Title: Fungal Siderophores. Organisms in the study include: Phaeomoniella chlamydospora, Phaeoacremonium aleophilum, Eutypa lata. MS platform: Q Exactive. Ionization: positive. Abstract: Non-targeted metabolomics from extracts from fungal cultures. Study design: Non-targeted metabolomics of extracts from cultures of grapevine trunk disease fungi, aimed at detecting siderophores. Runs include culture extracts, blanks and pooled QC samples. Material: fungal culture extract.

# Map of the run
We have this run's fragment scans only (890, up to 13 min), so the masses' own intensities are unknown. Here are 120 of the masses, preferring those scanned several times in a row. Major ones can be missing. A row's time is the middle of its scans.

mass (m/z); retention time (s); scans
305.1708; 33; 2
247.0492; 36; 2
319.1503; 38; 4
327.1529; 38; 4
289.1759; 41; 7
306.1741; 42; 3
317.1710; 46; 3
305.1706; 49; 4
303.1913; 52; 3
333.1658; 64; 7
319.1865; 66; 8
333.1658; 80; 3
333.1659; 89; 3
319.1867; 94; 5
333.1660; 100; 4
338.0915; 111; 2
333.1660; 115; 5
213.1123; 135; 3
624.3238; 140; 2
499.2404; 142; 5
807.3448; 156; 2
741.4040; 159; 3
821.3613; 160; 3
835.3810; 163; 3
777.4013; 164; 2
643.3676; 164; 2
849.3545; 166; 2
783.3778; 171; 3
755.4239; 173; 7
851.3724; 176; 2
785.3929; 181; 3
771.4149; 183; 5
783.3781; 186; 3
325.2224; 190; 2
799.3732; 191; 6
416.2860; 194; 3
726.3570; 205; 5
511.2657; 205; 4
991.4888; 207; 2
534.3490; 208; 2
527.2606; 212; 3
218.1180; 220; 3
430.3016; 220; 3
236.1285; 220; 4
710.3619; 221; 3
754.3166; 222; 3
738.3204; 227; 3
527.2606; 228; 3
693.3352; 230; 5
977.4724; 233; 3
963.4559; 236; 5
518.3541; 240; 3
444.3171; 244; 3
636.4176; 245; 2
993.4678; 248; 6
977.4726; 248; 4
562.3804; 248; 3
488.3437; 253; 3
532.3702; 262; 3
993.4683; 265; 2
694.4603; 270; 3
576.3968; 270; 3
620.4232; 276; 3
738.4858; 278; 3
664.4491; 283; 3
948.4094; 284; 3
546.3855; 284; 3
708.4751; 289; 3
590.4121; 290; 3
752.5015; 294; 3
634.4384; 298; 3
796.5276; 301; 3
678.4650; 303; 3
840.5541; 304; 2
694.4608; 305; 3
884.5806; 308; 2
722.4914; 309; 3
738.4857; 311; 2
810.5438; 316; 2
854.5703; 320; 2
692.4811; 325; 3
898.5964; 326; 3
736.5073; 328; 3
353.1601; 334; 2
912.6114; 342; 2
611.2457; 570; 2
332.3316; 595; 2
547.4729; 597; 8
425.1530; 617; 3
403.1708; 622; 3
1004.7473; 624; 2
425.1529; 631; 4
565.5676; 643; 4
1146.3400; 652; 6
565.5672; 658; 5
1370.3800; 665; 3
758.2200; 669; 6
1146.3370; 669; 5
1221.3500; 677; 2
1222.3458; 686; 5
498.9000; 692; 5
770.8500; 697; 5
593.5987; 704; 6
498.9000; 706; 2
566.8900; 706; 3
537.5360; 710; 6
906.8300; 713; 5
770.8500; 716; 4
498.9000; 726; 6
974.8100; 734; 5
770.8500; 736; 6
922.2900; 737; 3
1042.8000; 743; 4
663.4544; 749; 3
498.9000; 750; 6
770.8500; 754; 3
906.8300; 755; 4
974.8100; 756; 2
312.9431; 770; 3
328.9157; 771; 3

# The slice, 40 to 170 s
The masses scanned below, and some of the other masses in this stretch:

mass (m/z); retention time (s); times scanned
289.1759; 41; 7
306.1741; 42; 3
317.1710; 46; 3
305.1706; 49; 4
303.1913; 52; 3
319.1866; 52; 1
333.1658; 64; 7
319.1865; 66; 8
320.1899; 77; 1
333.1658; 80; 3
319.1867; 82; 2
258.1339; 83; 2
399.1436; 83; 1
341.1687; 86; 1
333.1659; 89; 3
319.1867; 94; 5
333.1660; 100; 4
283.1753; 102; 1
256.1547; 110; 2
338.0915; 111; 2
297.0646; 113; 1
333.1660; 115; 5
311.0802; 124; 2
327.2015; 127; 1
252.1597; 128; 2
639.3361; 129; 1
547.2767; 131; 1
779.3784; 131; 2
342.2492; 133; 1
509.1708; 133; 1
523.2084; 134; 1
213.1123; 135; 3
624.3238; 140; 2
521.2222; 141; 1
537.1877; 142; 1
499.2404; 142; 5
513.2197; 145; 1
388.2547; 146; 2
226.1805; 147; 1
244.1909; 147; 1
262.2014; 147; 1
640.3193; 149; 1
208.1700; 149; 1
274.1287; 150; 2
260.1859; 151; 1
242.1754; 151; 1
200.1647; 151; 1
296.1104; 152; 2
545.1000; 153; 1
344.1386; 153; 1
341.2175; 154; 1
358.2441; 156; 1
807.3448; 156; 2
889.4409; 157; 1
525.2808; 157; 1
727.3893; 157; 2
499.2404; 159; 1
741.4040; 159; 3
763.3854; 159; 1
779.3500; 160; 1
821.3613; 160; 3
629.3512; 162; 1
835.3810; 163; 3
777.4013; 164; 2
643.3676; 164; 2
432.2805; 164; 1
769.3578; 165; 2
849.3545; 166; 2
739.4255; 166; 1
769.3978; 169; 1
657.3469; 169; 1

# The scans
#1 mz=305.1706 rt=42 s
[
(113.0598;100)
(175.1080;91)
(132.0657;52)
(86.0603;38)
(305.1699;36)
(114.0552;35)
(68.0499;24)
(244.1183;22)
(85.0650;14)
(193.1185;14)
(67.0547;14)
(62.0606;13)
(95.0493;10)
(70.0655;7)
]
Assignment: Best ion formula, uncertain: C13H25N2O6+.
Candidates for C13H24N2O6 [M+H]+, with the chance of each: 19% CC(=CC(=O)N(O)CCCC(C(=O)O)[N+](C)(C)[O-])CCO (in silico); 81% other
Peak formulas, by exact mass: 62.0606 = C2H8NO+; 67.0547 = C5H7+; 68.0499 = C4H6N+; 70.0655 = C4H8N+; 85.0650 = C5H9O+; 86.0603 = C4H8NO+; 95.0493 = C6H7O+; 113.0598 = C6H9O2+; 114.0552 = C5H8NO2+; 132.0657 = C5H10NO3+; 175.1080 = C7H15N2O3+; 193.1185 = C7H17N2O4+; 244.1183 = C11H18NO5+ loss of C2H7NO; 305.1699 = C13H25N2O6+ (precursor)

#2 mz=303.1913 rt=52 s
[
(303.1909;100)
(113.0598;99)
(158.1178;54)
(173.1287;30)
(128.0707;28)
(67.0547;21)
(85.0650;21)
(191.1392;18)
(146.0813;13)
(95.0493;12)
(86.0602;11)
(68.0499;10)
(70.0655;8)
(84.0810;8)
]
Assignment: Low-mass fragments fit 146.0813 C6H12NO3+, 86.0602 C4H8NO+, 84.0810 C5H10N+, 70.0655 C4H8N+, 68.0499 C4H6N+, 67.0547 C5H7+. Ranked ion formulas (unconfirmed): C14H27N2O5+, score 0.42. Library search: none.

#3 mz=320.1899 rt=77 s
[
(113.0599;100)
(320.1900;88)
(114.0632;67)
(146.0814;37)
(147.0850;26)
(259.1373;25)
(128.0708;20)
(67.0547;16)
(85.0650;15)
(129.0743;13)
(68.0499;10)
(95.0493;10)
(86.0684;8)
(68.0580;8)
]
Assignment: Low-mass fragments fit 68.0499 C4H6N+, 67.0547 C5H7+. Formula: undetermined. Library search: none.

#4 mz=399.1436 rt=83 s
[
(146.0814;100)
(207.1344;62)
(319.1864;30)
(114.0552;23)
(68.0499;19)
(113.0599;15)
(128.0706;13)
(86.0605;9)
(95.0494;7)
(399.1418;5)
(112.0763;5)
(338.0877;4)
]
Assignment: Neutral losses: SO3 to 319.1864. Low-mass fragments fit 114.0552 C5H8NO2+, 86.0605 C4H8NO+, 68.0499 C4H6N+. Formula: undetermined. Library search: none.

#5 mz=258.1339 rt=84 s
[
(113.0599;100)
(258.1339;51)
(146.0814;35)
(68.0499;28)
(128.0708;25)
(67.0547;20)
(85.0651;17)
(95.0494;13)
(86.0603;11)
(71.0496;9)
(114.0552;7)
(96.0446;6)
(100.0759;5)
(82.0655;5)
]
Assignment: Ion C12H20NO5+, likely [M+H]+ of C12H19NO5; structure open.
Peak formulas, by exact mass: 67.0547 = C5H7+; 68.0499 = C4H6N+; 71.0496 = C4H7O+; 82.0655 = C5H8N+; 85.0651 = C5H9O+; 86.0603 = C4H8NO+; 95.0494 = C6H7O+; 96.0446 = C5H6NO+; 100.0759 = C5H10NO+; 113.0599 = C6H9O2+; 114.0552 = C5H8NO2+; 128.0708 = C6H10NO2+; 146.0814 = C6H12NO3+; 258.1339 = C12H20NO5+ (precursor)

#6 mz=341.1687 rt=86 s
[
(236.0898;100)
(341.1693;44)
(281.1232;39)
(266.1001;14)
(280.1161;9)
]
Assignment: Ranked ion formulas (unconfirmed): C16H25N2O6+, score 0.11. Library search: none.

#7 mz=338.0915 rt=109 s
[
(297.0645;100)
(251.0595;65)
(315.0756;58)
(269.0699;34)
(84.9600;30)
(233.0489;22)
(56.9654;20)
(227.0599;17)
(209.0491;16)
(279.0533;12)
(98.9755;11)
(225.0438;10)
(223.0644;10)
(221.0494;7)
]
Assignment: Reads as metal adduct ion.

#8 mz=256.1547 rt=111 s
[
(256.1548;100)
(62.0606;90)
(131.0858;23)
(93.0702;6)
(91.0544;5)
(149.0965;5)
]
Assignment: Best ion formula, uncertain: C13H22NO4+.
Peak formulas, by exact mass: 62.0606 = C2H8NO+; 91.0544 = C7H7+; 93.0702 = C7H9+; 131.0858 = C10H11+; 149.0965 = C10H13O+; 256.1548 = C13H22NO4+ (precursor)

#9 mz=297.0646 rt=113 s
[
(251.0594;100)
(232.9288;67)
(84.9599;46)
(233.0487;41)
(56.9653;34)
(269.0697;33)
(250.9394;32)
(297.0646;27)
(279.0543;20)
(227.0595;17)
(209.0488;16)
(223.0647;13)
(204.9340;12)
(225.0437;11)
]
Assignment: Reads as metal adduct ion.

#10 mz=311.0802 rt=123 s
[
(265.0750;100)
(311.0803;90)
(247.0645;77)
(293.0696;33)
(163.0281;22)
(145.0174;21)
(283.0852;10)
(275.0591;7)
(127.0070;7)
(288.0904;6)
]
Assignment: Neutral losses: H2O to 293.0696, CO to 283.0852, CH2O2 to 265.0750, CH2O2 + H2O to 247.0645. Ranked ion formulas (unconfirmed): C12H15N4O4S+, score 0.57; C14H16ClN2O4+, score 0.20. Top candidate: [M+H]+ of C12H14N4O4S. If C12H15N4O4S+: fragments: 293.0696 C12H13N4O3S+, 283.0852 C11H15N4O3S+, 275.0591 C12H11N4O2S+, 265.0750 C11H13N4O2S+, 247.0645 C11H11N4OS+. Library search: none.

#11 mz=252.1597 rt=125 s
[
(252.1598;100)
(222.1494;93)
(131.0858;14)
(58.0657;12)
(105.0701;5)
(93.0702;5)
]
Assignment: Ion C14H22NO3+, likely [M+H]+ of C14H21NO3; structure open.
Peak formulas, by exact mass: 58.0657 = C3H8N+; 93.0702 = C7H9+; 105.0701 = C8H9+; 131.0858 = C10H11+; 222.1494 = C13H20NO2+ loss of CH2O; 252.1598 = C14H22NO3+ (precursor)

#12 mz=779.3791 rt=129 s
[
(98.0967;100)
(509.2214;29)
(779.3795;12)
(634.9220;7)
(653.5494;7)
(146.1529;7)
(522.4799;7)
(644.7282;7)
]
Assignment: Low-mass fragments fit 146.1529 C8H20NO+, 98.0967 C6H12N+. Formula: undetermined. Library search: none.

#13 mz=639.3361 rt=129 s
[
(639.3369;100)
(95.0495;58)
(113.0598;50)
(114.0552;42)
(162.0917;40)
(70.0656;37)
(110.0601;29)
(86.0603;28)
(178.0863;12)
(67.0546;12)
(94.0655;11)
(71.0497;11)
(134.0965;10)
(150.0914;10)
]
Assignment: Best ion formula, uncertain: C29H47N6O10+.
Peak formulas, by exact mass: 67.0546 = C5H7+; 70.0656 = C4H8N+; 71.0497 = C4H7O+; 86.0603 = C4H8NO+; 94.0655 = C6H8N+; 95.0495 = C6H7O+; 110.0601 = C6H8NO+; 113.0598 = C6H9O2+; 114.0552 = C5H8NO2+; 134.0965 = C9H12N+; 150.0914 = C9H12NO+; 162.0917 = C10H12NO+; 178.0863 = C10H12NO2+; 639.3369 = C29H47N6O10+ (precursor)

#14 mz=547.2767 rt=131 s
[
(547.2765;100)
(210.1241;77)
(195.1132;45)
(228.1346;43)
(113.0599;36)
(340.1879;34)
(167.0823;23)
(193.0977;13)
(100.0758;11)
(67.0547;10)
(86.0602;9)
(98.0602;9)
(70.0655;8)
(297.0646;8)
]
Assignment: Low-mass fragments fit 86.0602 C4H8NO+, 70.0655 C4H8N+, 67.0547 C5H7+. Formula: undetermined. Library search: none.

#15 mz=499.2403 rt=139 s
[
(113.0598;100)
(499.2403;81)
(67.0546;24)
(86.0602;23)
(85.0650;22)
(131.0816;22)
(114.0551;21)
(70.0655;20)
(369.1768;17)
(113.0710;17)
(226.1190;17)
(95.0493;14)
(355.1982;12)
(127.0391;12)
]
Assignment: Ion C22H35N4O9+, likely [M+H]+ of C22H34N4O9; structure open. Class: Carboxylic acids and derivatives.
Peak formulas, by exact mass: 67.0546 = C5H7+; 70.0655 = C4H8N+; 85.0650 = C5H9O+; 86.0602 = C4H8NO+; 95.0493 = C6H7O+; 113.0598 = C6H9O2+; 113.0710 = C5H9N2O+; 114.0551 = C5H8NO2+; 127.0391 = C6H7O3+; 131.0816 = C5H11N2O2+; 226.1190 = C10H16N3O3+; 369.1768 = C16H25N4O6+; 499.2403 = C22H35N4O9+ (precursor)

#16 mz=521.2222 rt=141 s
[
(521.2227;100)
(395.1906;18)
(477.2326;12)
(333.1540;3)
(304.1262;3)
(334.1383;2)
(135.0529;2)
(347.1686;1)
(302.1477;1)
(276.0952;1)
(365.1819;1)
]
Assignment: Elutes with scan 15, and the two masses fit one molecule, C22H34N4O9, as [M+H]+ there and [M+Na]+ here. The ion is then C22H34N4NaO9+.
Peak formulas, by exact mass: 135.0529 = C5H8N2NaO+; 477.2326 = C21H34N4NaO7+ loss of CO2; 521.2227 = C22H34N4NaO9+ (precursor)

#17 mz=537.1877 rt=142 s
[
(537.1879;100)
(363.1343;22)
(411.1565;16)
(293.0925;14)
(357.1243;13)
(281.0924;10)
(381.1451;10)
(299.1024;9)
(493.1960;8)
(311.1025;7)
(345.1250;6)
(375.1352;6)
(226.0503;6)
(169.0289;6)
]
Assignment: Neutral losses: CO2 to 493.1960, C6H10O5 to 375.1352, C6H12O6 to 357.1243. Formula: undetermined. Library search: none.

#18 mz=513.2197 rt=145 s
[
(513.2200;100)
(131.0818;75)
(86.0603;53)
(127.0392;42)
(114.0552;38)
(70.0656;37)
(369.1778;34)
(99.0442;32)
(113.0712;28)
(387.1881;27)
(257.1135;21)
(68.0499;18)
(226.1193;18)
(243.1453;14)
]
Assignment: Low-mass fragments fit 114.0552 C5H8NO2+, 113.0712 C5H9N2O+, 86.0603 C4H8NO+, 70.0656 C4H8N+, 68.0499 C4H6N+. Ranked ion formulas (unconfirmed): C27H33N2O8+, score 0.10. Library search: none.

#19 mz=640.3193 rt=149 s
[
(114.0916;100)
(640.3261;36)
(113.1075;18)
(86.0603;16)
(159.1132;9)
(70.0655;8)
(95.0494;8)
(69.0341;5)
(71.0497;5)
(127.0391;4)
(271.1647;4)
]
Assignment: Low-mass fragments fit 113.1075 C6H13N2+, 86.0603 C4H8NO+, 70.0655 C4H8N+. Formula: undetermined. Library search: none.

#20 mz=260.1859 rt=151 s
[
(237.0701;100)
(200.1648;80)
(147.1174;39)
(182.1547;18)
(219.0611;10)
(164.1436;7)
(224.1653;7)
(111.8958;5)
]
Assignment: Best ion formula, uncertain: C13H26NO4+.
Peak formulas, by exact mass: 147.1174 = C11H15+; 164.1436 = C11H18N+; 182.1547 = C11H20NO+ loss of C2H6O3; 200.1648 = C11H22NO2+ loss of C2H4O2; 224.1653 = C13H22NO2+ loss of 2 H2O

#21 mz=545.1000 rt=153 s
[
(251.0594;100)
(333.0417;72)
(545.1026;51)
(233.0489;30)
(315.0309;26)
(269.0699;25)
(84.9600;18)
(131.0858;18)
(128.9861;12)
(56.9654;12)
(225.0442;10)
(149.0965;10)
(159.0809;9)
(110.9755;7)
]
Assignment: Low-mass fragments fit 131.0858 C10H11+. Formula: undetermined. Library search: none.

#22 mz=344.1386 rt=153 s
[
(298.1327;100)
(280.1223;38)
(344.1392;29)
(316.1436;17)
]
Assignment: Neutral losses: CO to 316.1436, CH2O2 to 298.1327. Ranked ion formulas (unconfirmed): C21H18N3O2+, score 0.70; C12H26NO8S+, score 0.14. Top candidate: [M+H]+ of C21H17N3O2. If C21H18N3O2+: assigned product ions: 316.1436 C20H18N3O+, 298.1327 C20H16N3+. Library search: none.

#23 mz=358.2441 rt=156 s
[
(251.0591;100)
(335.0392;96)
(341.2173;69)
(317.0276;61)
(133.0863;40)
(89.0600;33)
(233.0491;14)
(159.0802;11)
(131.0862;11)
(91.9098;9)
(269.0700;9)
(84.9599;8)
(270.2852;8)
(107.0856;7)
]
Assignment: The ion is C15H36NO8+. A better scan would help confirm this. Some main peaks are unassigned, so the spectrum may be mixed.

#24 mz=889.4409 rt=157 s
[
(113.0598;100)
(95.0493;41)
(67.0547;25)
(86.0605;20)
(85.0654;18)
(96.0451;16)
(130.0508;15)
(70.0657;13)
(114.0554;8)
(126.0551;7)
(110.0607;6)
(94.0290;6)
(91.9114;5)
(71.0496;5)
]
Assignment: Ion C39H65N6O17+, likely [M+H]+ of C39H64N6O17; structure open.
Peak formulas, by exact mass: 67.0547 = C5H7+; 70.0657 = C4H8N+; 71.0496 = C4H7O+; 85.0654 = C5H9O+; 86.0605 = C4H8NO+; 94.0290 = C5H4NO+; 95.0493 = C6H7O+; 96.0451 = C5H6NO+; 110.0607 = C6H8NO+; 113.0598 = C6H9O2+; 114.0554 = C5H8NO2+; 126.0551 = C6H8NO2+; 130.0508 = C5H8NO3+

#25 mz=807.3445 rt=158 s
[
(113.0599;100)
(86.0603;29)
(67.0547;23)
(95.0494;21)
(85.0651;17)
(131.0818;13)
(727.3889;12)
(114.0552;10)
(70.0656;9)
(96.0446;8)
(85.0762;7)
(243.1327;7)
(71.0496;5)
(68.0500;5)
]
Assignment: Ion C33H55N6O15S+, likely [M+H]+ of C33H54N6O15S; structure open.
Peak formulas, by exact mass: 67.0547 = C5H7+; 68.0500 = C4H6N+; 70.0656 = C4H8N+; 71.0496 = C4H7O+; 85.0651 = C5H9O+; 85.0762 = C4H9N2+; 86.0603 = C4H8NO+; 95.0494 = C6H7O+; 96.0446 = C5H6NO+; 113.0599 = C6H9O2+; 114.0552 = C5H8NO2+; 131.0818 = C5H11N2O2+; 727.3889 = C33H55N6O12+ loss of SO3

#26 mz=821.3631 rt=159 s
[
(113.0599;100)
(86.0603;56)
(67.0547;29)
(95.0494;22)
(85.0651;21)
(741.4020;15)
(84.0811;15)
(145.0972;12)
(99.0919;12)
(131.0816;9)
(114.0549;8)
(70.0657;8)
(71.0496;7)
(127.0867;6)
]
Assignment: Best ion formula, uncertain: C34H57N6O15S+.
Peak formulas, by exact mass: 67.0547 = C5H7+; 70.0657 = C4H8N+; 71.0496 = C4H7O+; 84.0811 = C5H10N+; 85.0651 = C5H9O+; 86.0603 = C4H8NO+; 95.0494 = C6H7O+; 99.0919 = C5H11N2+; 113.0599 = C6H9O2+; 114.0549 = C5H8NO2+; 127.0867 = C6H11N2O+; 131.0816 = C5H11N2O2+; 145.0972 = C6H13N2O2+; 741.4020 = C34H57N6O12+ loss of SO3

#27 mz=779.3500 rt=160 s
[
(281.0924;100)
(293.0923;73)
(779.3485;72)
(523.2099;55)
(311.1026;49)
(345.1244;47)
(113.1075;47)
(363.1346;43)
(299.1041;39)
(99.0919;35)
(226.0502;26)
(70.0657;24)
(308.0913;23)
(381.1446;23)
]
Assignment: Low-mass fragments fit 113.1075 C6H13N2+, 99.0919 C5H11N2+, 70.0657 C4H8N+. Formula: undetermined. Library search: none.

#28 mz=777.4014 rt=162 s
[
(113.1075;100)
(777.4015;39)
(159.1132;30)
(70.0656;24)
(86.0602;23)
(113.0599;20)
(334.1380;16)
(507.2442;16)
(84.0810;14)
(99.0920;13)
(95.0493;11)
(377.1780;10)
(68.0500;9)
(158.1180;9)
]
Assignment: Low-mass fragments fit 113.1075 C6H13N2+, 99.0920 C5H11N2+, 86.0602 C4H8NO+, 84.0810 C5H10N+, 70.0656 C4H8N+, 68.0500 C4H6N+. Formula: undetermined. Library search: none.

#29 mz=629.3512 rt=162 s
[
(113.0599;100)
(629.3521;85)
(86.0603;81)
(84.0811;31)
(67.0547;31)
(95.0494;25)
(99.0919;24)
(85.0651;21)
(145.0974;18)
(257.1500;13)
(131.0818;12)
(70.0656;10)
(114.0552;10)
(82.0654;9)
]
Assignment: Low-mass fragments fit 114.0552 C5H8NO2+, 99.0919 C5H11N2+, 86.0603 C4H8NO+, 84.0811 C5H10N+, 82.0654 C5H8N+, 70.0656 C4H8N+, 67.0547 C5H7+. Ranked ion formulas (unconfirmed): C28H49N6O10+, score 0.13. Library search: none.

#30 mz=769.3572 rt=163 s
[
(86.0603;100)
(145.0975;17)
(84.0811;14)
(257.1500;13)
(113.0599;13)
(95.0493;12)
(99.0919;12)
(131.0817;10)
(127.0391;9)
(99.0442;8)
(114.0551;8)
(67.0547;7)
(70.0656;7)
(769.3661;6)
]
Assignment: Low-mass fragments fit 114.0551 C5H8NO2+, 99.0919 C5H11N2+, 86.0603 C4H8NO+, 84.0811 C5H10N+, 70.0656 C4H8N+, 67.0547 C5H7+. Formula: undetermined. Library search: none.

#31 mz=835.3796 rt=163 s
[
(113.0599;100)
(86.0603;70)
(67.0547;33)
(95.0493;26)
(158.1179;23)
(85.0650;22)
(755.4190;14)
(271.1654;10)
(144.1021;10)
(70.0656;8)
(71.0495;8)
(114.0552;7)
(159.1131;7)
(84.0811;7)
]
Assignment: Low-mass fragments fit 114.0552 C5H8NO2+, 86.0603 C4H8NO+, 84.0811 C5H10N+, 70.0656 C4H8N+, 67.0547 C5H7+. Formula: undetermined. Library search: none.

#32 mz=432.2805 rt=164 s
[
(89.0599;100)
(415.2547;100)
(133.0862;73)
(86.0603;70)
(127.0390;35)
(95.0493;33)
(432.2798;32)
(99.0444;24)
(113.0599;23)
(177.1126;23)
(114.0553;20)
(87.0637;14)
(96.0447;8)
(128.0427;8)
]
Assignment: The ion is C18H42NO10+. Class: Organooxygen compounds. A better scan would help confirm this.
Peak formulas, by exact mass: 89.0599 = C4H9O2+; 95.0493 = C6H7O+; 99.0444 = C5H7O2+; 113.0599 = C6H9O2+; 127.0390 = C6H7O3+; 133.0862 = C6H13O3+; 177.1126 = C8H17O4+; 415.2547 = C18H39O10+ loss of NH3; 432.2798 = C18H42NO10+ (precursor)

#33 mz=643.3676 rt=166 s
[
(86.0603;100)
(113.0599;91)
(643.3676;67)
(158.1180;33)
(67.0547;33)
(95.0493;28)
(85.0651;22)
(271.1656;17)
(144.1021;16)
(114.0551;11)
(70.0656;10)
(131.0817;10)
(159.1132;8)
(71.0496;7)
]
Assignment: Low-mass fragments fit 114.0551 C5H8NO2+, 86.0603 C4H8NO+, 70.0656 C4H8N+, 67.0547 C5H7+. Formula: undetermined. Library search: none.

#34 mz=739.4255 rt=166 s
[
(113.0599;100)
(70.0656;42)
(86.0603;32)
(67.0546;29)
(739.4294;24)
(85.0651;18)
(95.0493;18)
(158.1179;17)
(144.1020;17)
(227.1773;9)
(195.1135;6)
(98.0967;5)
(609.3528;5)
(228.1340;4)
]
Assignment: Best ion formula, uncertain: C32H60N8NaO10+. This ion alone may not settle the call.
Peak formulas, by exact mass: 67.0546 = C5H7+; 70.0656 = C4H8N+; 85.0651 = C5H9O+; 86.0603 = C4H8NO+; 95.0493 = C6H7O+; 98.0967 = C6H12N+; 113.0599 = C6H9O2+; 144.1020 = C7H14NO2+; 158.1179 = C8H16NO2+; 739.4294 = C32H60N8NaO10+ (precursor)

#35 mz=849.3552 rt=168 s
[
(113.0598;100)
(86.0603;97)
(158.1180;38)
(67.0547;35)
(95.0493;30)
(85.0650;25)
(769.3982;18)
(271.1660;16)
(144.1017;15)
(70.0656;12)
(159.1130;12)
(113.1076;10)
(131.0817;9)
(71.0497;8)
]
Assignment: Low-mass fragments fit 113.1076 C6H13N2+, 86.0603 C4H8NO+, 70.0656 C4H8N+, 67.0547 C5H7+. Formula: undetermined. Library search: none.

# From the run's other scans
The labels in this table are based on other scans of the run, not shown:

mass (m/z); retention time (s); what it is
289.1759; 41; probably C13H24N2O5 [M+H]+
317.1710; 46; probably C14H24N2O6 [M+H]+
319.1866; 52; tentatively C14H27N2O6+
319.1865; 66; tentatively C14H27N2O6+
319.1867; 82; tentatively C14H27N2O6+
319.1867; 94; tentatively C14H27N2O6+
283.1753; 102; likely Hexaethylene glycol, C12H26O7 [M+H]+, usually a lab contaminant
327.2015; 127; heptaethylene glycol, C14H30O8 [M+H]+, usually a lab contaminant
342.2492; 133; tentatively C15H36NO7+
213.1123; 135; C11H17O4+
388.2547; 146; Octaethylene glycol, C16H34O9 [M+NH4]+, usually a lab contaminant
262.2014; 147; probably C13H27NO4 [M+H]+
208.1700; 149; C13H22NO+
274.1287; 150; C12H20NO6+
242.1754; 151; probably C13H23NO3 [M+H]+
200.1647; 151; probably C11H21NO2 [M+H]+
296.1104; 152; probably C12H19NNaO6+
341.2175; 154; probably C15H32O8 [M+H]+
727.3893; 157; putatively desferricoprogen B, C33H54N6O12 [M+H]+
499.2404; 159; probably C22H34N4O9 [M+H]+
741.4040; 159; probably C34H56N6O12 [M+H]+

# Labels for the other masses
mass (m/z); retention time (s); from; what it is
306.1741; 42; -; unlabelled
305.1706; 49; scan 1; tentatively C13H25N2O6+
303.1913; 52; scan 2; unlabelled
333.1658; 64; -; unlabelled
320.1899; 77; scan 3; unlabelled
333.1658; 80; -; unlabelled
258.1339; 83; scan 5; probably C12H19NO5 [M+H]+
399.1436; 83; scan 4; unlabelled
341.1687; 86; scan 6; unlabelled
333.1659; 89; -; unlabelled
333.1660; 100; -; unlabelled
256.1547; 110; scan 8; tentatively C13H22NO4+
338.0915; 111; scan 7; probably a metal adduct ion
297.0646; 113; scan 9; probably a metal adduct ion
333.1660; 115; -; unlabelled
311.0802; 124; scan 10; unlabelled
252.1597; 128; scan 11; probably C14H21NO3 [M+H]+
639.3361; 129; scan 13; tentatively C29H47N6O10+
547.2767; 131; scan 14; unlabelled
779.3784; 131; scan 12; unlabelled
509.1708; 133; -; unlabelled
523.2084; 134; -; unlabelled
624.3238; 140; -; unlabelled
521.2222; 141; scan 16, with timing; probably [M+Na]+ of the molecule that gives 499.2404 (C22H34N4O9)
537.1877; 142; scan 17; unlabelled
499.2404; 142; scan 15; probably C22H34N4O9 [M+H]+
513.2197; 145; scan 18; unlabelled
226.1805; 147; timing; probably [M+H-2H2O]+ of the molecule that gives 262.2014 (C13H27NO4)
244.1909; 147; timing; probably [M+H-H2O]+ of the molecule that gives 262.2014 (C13H27NO4)
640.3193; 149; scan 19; unlabelled
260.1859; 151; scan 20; tentatively C13H26NO4+
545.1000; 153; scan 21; unlabelled
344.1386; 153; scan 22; unlabelled
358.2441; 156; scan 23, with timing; probably [M+NH4]+ of the molecule that gives 341.2175 (C15H32O8)
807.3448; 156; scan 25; probably C33H54N6O15S [M+H]+
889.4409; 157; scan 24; probably C39H64N6O17 [M+H]+
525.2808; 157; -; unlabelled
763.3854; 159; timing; probably [M+Na]+ of the molecule that gives 741.4040 (C34H56N6O12)
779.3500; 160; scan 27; unlabelled
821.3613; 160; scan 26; tentatively C34H57N6O15S+
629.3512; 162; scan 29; unlabelled
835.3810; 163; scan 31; unlabelled
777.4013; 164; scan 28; unlabelled
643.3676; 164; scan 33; unlabelled
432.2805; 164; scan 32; probably C18H42NO10+
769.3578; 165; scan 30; unlabelled
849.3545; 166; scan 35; unlabelled
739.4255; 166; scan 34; tentatively C32H60N8NaO10+
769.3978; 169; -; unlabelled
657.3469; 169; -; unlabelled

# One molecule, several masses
- At 142 s, 2 masses probably come from one molecule, C22H34N4O9: 499.2404 [M+H]+ and 521.2222 [M+Na]+.
- At 147 s, 3 masses probably come from one molecule, C13H27NO4: 262.2014 [M+H]+, 244.1909 [M+H-H2O]+ and 226.1805 [M+H-2H2O]+.
- At 154 s, 2 masses probably come from one molecule, C15H32O8: 341.2175 [M+H]+ and 358.2441 [M+NH4]+.
- At 159 s, 2 masses probably come from one molecule, C34H56N6O12: 741.4040 [M+H]+ and 763.3854 [M+Na]+.